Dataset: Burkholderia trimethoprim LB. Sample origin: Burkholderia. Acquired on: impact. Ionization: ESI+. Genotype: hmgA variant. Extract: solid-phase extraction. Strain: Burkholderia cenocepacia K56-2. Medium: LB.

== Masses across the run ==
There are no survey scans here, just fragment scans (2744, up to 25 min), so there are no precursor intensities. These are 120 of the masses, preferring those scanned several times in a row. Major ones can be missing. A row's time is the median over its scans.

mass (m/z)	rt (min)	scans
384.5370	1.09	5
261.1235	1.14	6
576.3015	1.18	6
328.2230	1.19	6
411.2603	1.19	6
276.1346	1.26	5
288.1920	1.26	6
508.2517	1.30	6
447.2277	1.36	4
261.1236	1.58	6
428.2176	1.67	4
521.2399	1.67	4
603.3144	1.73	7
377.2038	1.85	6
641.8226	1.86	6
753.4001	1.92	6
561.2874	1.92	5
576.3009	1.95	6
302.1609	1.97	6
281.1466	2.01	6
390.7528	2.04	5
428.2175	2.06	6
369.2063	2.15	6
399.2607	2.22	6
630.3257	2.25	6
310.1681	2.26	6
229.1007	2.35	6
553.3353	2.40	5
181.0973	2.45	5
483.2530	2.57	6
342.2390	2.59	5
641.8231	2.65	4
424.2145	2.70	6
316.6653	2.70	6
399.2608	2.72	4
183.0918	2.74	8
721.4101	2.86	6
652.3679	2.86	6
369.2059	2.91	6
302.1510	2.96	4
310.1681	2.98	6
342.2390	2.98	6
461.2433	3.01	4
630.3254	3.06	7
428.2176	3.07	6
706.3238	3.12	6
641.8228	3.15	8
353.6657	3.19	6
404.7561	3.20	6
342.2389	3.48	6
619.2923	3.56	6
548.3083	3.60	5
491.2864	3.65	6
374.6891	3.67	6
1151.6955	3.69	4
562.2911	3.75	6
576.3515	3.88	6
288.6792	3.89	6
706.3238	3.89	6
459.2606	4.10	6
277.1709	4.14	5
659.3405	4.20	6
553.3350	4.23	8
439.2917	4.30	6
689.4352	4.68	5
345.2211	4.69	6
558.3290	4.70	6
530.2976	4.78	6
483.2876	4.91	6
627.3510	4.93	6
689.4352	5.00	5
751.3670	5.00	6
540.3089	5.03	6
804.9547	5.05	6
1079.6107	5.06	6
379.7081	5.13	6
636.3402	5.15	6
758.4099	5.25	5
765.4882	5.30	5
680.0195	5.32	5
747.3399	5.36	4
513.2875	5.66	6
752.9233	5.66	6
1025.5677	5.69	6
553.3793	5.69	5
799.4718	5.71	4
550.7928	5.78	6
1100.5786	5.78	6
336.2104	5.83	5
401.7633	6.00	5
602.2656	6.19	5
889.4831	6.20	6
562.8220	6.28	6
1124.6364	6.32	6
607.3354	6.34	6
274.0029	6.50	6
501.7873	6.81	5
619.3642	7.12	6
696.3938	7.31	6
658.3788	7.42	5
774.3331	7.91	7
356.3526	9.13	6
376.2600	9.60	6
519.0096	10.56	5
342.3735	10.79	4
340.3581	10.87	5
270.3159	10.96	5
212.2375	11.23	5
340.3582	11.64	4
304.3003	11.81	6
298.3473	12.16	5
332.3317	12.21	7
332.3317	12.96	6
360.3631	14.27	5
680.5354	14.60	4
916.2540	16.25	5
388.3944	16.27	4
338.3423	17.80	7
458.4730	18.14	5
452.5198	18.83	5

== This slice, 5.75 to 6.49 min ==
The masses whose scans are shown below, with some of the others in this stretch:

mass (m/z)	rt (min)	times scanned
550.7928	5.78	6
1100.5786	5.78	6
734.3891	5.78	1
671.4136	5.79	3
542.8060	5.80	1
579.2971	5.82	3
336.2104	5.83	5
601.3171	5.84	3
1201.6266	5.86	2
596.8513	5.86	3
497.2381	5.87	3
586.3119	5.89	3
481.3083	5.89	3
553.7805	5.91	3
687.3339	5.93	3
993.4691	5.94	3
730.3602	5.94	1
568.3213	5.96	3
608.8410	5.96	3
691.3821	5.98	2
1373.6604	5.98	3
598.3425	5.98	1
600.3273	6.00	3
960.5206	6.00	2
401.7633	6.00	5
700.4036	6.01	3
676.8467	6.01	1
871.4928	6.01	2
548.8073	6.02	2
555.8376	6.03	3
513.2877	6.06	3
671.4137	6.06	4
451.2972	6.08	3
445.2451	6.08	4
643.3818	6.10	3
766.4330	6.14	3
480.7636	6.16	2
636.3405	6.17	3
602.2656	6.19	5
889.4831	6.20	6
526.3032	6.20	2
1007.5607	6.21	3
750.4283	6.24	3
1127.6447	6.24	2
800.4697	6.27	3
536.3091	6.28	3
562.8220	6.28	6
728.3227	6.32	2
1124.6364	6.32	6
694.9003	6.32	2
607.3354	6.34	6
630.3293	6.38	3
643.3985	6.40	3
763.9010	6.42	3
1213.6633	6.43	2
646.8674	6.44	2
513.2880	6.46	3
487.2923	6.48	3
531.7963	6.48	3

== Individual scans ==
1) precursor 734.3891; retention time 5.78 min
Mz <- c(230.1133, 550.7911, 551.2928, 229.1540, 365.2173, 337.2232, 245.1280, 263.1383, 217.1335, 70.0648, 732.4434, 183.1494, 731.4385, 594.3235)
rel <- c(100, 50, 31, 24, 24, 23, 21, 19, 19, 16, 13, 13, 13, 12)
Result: By mass alone: 70.0648 C4H8N+.

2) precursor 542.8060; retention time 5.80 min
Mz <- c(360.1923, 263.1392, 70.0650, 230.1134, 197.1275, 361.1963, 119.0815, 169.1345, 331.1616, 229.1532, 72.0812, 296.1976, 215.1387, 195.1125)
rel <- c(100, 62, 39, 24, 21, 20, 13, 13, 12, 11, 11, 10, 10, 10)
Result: By mass alone: 119.0815 C4H11N2O2+, 72.0812 C4H10N+, 70.0650 C4H8N+.

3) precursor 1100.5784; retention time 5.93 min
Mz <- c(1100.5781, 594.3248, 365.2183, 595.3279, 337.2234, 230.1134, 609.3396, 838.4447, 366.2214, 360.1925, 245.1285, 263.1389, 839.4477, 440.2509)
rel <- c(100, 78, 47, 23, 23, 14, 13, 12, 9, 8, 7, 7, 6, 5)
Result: The ion is C55H78N11O13+. (p = 0.98). Class: Carboxylic acids and derivatives.
Annotated peaks: 1100.5781 C55H78N11O13+ precursor | 838.4447 C41H60N9O10+ | 337.2234 C17H29N4O3+ | 263.1389 C14H19N2O3+ | 245.1285 C14H17N2O2+ | 230.1134 C9H16N3O4+

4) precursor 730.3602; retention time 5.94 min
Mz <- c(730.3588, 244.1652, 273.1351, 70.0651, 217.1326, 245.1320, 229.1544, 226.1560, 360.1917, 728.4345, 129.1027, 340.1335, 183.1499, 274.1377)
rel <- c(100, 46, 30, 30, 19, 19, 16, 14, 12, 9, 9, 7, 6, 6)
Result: C35H52N7O8S+; most likely C35H51N7O8S as [M+H]+. No structure assigned. (p = 0.78).
Chance of each structure: 0.12 CSCCC(NC(=O)C1CCC(=O)N1)C(=O)N1CCCC1C(=O)NC(Cc1ccccc1)C(=O)N1CCCC1C(=O)NC(CCCCN)C(=O)O as [M+H]+ (in silico) | 0.09 CSCCC(NC(=O)C(N)CCC(=O)O)C(=O)N1CCCC1C(=O)NC(Cc1ccccc1)C(=O)N1CCCC1C(=O)NC(CCCCN)C(=O)O as [M+H-H2O]+ | 0.79 other
Annotated peaks: 730.3588 C35H52N7O8S+ precursor | 273.1351 C14H17N4O2+ | 244.1652 C11H22N3O3+ | 229.1544 C11H21N2O3+ | 217.1326 C13H17N2O+ | 129.1027 C6H13N2O+ | 70.0651 C4H8N+

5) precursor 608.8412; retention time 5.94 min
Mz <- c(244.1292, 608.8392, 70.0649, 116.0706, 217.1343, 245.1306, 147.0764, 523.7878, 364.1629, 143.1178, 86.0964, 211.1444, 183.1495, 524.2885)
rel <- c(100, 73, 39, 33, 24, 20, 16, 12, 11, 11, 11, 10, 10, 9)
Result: By mass alone: 147.0764 C5H11N2O3+, 143.1178 C7H15N2O+, 116.0706 C5H10NO2+, 86.0964 C5H12N+, 70.0649 C4H8N+.

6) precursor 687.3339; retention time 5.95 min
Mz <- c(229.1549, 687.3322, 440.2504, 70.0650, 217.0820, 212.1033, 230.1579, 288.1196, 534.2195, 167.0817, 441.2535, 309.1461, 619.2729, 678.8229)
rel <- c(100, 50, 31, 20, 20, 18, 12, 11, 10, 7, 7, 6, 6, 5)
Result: By mass alone: 167.0817 C8H11N2O2+, 70.0650 C4H8N+.

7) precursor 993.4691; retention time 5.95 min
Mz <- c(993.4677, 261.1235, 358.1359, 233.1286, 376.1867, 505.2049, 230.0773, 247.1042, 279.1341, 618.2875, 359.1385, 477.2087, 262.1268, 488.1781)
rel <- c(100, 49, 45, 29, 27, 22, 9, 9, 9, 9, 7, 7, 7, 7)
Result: Ion formula probably C47H65N10O14+. (p = 0.56).
Annotated peaks: 993.4677 C47H65N10O14+ precursor | 261.1235 C14H17N2O3+ | 233.1286 C13H17N2O2+ | 230.0773 C8H12N3O5+

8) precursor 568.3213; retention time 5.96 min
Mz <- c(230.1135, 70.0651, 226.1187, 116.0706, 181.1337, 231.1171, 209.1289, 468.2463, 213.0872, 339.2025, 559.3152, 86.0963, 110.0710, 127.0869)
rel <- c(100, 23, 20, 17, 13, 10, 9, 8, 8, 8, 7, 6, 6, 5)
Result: By mass alone: 127.0869 C6H11N2O+, 116.0706 C5H10NO2+, 110.0710 C5H8N3+, 86.0963 C5H12N+, 70.0651 C4H8N+. Ranked ion formulas (unconfirmed): C32H46N3O4S+ 0.19.

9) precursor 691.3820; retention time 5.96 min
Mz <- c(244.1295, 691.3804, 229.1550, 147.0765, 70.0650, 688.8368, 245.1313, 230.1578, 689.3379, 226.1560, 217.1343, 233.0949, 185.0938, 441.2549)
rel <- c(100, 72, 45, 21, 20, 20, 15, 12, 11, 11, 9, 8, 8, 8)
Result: By mass alone: 147.0765 C5H11N2O3+, 70.0650 C4H8N+.

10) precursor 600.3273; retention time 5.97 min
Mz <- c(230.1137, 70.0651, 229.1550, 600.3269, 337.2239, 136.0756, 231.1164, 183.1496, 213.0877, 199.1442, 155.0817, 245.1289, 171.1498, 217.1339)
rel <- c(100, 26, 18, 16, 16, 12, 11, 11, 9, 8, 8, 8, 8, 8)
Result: By mass alone: 155.0817 C7H11N2O2+, 136.0756 C8H10NO+, 70.0651 C4H8N+.

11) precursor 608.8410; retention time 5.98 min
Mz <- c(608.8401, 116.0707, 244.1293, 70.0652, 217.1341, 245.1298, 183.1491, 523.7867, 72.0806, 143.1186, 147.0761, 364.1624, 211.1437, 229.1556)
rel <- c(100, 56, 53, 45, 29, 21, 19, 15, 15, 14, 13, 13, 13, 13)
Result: By mass alone: 147.0761 C5H11N2O3+, 116.0707 C5H10NO2+, 72.0806 C4H10N+, 70.0652 C4H8N+.

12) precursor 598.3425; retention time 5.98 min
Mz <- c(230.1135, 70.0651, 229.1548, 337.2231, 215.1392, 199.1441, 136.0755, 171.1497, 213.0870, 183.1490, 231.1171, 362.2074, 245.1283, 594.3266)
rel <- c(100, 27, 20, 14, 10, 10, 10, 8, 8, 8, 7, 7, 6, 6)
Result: By mass alone: 136.0755 C8H10NO+, 70.0651 C4H8N+.

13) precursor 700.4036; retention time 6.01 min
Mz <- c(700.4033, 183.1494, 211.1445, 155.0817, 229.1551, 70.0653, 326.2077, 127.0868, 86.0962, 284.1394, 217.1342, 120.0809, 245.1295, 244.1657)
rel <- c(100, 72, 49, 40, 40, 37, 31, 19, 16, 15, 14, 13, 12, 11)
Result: C35H54N7O8+; most likely C35H53N7O8 as [M+H]+. No structure assigned. (p = 0.92). Class: Polypeptides.
Annotated peaks: 700.4033 C35H54N7O8+ precursor | 284.1394 C16H18N3O2+ | 244.1657 C11H22N3O3+ | 229.1551 C11H21N2O3+ | 217.1342 C13H17N2O+ | 211.1445 C11H19N2O2+ | 155.0817 C7H11N2O2+ | 127.0868 C6H11N2O+ | 86.0962 C5H12N+ | 70.0653 C4H8N+

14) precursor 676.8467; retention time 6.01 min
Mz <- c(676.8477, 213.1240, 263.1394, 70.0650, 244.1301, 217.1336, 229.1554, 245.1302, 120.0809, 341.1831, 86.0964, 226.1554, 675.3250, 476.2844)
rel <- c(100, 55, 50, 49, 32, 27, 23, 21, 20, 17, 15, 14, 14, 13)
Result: By mass alone: 86.0964 C5H12N+, 70.0650 C4H8N+.

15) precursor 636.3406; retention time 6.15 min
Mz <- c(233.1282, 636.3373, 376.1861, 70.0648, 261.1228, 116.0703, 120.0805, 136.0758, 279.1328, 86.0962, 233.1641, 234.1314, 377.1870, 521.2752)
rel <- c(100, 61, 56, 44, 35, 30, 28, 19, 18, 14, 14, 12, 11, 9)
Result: C34H46N5O7+; most likely C34H45N5O7 as [M+H]+. No structure assigned. (p = 0.98).
Chance of each structure for C34H45N5O7 [M+H]+: 0.07 CCC(C)C(NC(=O)C(N)Cc1ccccc1)C(=O)N1CCCC1C(=O)NC(Cc1ccc(O)cc1)C(=O)N1CCCC1C(=O)O (in silico) | 0.03 CC(C)CC(NC(=O)C(N)Cc1ccccc1)C(=O)N1CCCC1C(=O)NC(Cc1ccc(O)cc1)C(=O)N1CCCC1C(=O)O (in silico) | 0.90 other
Annotated peaks: 636.3373 C34H46N5O7+ precursor | 521.2752 C29H37N4O5+ | 376.1861 C19H26N3O5+ | 261.1228 C14H17N2O3+ | 233.1641 C14H21N2O+ | 233.1282 C13H17N2O2+ | 136.0758 C8H10NO+ | 116.0703 C5H10NO2+ | 86.0962 C5H12N+ | 70.0648 C4H8N+

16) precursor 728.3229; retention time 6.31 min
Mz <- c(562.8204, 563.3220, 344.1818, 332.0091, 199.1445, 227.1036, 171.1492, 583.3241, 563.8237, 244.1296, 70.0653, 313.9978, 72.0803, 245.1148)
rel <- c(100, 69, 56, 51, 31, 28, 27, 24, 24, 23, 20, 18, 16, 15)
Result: By mass alone: 171.1492 C9H19N2O+, 72.0803 C4H10N+, 70.0653 C4H8N+.

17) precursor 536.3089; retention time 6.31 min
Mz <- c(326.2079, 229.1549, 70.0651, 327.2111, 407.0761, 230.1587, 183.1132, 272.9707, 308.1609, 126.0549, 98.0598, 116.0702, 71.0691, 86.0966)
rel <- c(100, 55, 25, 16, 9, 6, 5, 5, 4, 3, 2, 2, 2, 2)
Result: C26H42N5O7+; most likely C26H41N5O7 as [M+H]+. No structure assigned. (p = 0.98). Class: Polypeptides.
Chance of each structure for C26H41N5O7 [M+H]+: 0.08 CC(C)CC(NC(=O)C1CCCN1C(=O)C1CCCN1C(=O)C(NC(=O)C1CCC(=O)N1)C(C)C)C(=O)O (in silico) | 0.05 CCC(C)C(NC(=O)C1CCCN1C(=O)C1CCCN1C(=O)C(NC(=O)C1CCC(=O)N1)C(C)C)C(=O)O (in silico) | 0.87 other
Annotated peaks: 326.2079 C16H28N3O4+ | 229.1549 C11H21N2O3+ | 183.1132 C9H15N2O2+ | 70.0651 C4H8N+

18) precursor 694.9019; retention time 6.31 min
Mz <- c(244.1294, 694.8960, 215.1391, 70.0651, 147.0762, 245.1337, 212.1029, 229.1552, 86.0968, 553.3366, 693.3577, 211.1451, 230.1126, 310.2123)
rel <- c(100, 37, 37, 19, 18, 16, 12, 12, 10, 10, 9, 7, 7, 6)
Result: By mass alone: 147.0762 C5H11N2O3+, 86.0968 C5H12N+, 70.0651 C4H8N+.

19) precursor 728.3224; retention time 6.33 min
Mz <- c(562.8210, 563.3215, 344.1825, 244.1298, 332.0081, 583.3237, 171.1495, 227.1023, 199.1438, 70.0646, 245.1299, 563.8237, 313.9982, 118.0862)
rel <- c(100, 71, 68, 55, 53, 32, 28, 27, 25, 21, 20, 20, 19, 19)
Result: By mass alone: 171.1495 C9H19N2O+, 118.0862 C5H12NO2+, 70.0646 C4H8N+.

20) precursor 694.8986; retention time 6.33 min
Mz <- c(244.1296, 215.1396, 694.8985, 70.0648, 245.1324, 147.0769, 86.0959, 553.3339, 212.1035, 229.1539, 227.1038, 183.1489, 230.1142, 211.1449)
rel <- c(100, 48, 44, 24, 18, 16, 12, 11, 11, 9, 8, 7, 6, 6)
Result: By mass alone: 86.0959 C5H12N+, 70.0648 C4H8N+.

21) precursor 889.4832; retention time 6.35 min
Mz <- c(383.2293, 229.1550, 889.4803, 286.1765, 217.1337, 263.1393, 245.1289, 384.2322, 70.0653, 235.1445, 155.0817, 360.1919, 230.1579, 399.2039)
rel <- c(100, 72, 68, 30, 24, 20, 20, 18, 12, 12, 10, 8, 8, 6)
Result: Tentatively CCC(C)C(NC(=O)C1CCCN1C(=O)CNC(=O)C1CCCN1C(=O)C(Cc1ccccc1)NC(=O)C1CCCN1C(=O)C(Cc1ccc(O)cc1)NC(=O)C(N)C(C)C)C(=O)O or a related isomer (C46H64N8O10, [M+H]+). (p = 0.51). Class: Carboxylic acids and derivatives.
Chance of each structure for C46H64N8O10 [M+H]+: 0.38 CCC(C)C(NC(=O)C1CCCN1C(=O)CNC(=O)C1CCCN1C(=O)C(Cc1ccccc1)NC(=O)C1CCCN1C(=O)C(Cc1ccc(O)cc1)NC(=O)C(N)C(C)C)C(=O)O | 0.62 other
Annotated peaks: 889.4803 C46H65N8O10+ precursor | 399.2039 C22H23N8+ | 263.1393 C14H19N2O3+ | 245.1289 C14H17N2O2+ | 235.1445 C13H19N2O2+ | 229.1550 C11H21N2O3+ | 217.1337 C13H17N2O+ | 155.0817 C7H11N2O2+ | 70.0653 C4H8N+

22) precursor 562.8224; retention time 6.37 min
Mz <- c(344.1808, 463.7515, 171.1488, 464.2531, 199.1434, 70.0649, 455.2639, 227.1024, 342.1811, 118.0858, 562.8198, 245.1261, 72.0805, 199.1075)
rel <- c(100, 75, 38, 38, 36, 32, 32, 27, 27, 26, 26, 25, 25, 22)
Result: By mass alone: 171.1488 C9H19N2O+, 118.0858 C5H12NO2+, 72.0805 C4H10N+, 70.0649 C4H8N+.

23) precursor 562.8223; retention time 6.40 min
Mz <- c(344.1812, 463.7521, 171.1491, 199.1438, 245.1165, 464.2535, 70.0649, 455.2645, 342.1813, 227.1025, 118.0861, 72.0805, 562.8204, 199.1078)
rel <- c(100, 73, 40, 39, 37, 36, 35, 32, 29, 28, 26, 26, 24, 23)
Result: By mass alone: 171.1491 C9H19N2O+, 118.0861 C5H12NO2+, 72.0805 C4H10N+, 70.0649 C4H8N+.

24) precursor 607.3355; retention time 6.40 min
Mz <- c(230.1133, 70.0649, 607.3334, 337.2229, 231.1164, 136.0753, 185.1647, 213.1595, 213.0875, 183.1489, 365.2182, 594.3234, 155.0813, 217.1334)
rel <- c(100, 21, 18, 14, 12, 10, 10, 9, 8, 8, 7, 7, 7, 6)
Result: By mass alone: 155.0813 C7H11N2O2+, 136.0753 C8H10NO+, 70.0649 C4H8N+.

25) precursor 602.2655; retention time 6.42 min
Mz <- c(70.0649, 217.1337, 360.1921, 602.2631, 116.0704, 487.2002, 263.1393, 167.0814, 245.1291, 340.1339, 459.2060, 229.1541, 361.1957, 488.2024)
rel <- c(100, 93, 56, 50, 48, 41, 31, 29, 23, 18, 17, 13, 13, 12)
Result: C29H40N5O7S+; most likely C29H39N5O7S as [M+H]+. No structure assigned. (p = 0.98). Class: Polypeptides.
Chance of each structure for C29H39N5O7S [M+H]+: 0.17 CSCCC(NC(=O)C1CCC(=O)N1)C(=O)N1CCCC1C(=O)NC(Cc1ccccc1)C(=O)N1CCCC1C(=O)O (in silico) | 0.83 other
Annotated peaks: 602.2631 C29H40N5O7S+ precursor | 487.2002 C24H31N4O5S+ | 459.2060 C23H31N4O4S+ | 360.1921 C19H26N3O4+ | 263.1393 C14H19N2O3+ | 245.1291 C14H17N2O2+ | 229.1541 C11H21N2O3+ | 217.1337 C13H17N2O+ | 167.0814 C8H11N2O2+ | 116.0704 C5H10NO2+ | 70.0649 C4H8N+

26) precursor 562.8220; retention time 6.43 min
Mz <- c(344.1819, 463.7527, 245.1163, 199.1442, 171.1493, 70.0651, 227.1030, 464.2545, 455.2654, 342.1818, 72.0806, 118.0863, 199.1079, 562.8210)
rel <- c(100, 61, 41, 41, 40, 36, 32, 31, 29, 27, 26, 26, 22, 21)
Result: By mass alone: 171.1493 C9H19N2O+, 118.0863 C5H12NO2+, 72.0806 C4H10N+, 70.0651 C4H8N+.

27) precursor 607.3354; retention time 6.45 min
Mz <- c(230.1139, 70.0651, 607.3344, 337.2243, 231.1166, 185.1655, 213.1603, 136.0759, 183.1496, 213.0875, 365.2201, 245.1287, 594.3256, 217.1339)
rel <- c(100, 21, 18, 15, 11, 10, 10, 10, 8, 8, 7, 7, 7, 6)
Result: By mass alone: 136.0759 C8H10NO+, 70.0651 C4H8N+.

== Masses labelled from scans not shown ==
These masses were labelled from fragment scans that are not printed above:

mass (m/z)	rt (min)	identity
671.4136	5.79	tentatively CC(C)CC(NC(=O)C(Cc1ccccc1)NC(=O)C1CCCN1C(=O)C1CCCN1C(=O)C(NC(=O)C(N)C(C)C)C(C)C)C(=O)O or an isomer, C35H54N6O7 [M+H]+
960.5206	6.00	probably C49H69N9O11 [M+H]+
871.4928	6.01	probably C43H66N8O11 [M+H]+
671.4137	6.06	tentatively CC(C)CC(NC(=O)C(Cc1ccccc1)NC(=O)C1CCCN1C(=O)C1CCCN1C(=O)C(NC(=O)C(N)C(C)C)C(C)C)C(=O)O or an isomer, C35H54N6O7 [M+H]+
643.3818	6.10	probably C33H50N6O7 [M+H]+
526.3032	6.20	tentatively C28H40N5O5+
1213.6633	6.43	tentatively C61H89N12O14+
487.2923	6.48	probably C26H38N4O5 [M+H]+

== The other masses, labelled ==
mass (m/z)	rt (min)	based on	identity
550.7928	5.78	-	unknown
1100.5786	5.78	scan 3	C55H78N11O13+
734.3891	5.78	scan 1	unknown
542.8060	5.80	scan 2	unknown
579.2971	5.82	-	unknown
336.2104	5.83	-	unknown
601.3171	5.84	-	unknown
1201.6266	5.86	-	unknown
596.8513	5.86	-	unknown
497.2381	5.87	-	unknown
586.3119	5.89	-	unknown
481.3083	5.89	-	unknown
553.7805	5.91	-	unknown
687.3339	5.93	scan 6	unknown
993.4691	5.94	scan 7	tentatively C47H65N10O14+
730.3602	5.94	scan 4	probably C35H51N7O8S [M+H]+
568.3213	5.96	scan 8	unknown
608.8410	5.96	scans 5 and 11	unknown
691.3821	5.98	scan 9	unknown
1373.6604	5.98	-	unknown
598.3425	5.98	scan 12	unknown
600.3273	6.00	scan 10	unknown
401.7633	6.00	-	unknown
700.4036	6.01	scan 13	probably C35H53N7O8 [M+H]+
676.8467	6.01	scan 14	unknown
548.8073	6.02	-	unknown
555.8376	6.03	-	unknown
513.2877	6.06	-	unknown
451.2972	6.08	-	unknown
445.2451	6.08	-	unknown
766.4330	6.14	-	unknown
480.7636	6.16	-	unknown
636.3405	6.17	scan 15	probably C34H45N5O7 [M+H]+
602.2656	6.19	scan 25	probably C29H39N5O7S [M+H]+
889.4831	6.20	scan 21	tentatively CCC(C)C(NC(=O)C1CCCN1C(=O)CNC(=O)C1CCCN1C(=O)C(Cc1ccccc1)NC(=O)C1CCCN1C(=O)C(Cc1ccc(O)cc1)NC(=O)C(N)C(C)C)C(=O)O or an isomer, C46H64N8O10 [M+H]+
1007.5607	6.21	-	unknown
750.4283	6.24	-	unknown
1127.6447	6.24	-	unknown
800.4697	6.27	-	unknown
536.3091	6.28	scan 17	probably C26H41N5O7 [M+H]+
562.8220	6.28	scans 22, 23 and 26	unknown
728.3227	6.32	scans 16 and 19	unknown
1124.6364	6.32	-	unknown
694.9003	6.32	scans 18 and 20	unknown
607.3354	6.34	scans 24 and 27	unknown
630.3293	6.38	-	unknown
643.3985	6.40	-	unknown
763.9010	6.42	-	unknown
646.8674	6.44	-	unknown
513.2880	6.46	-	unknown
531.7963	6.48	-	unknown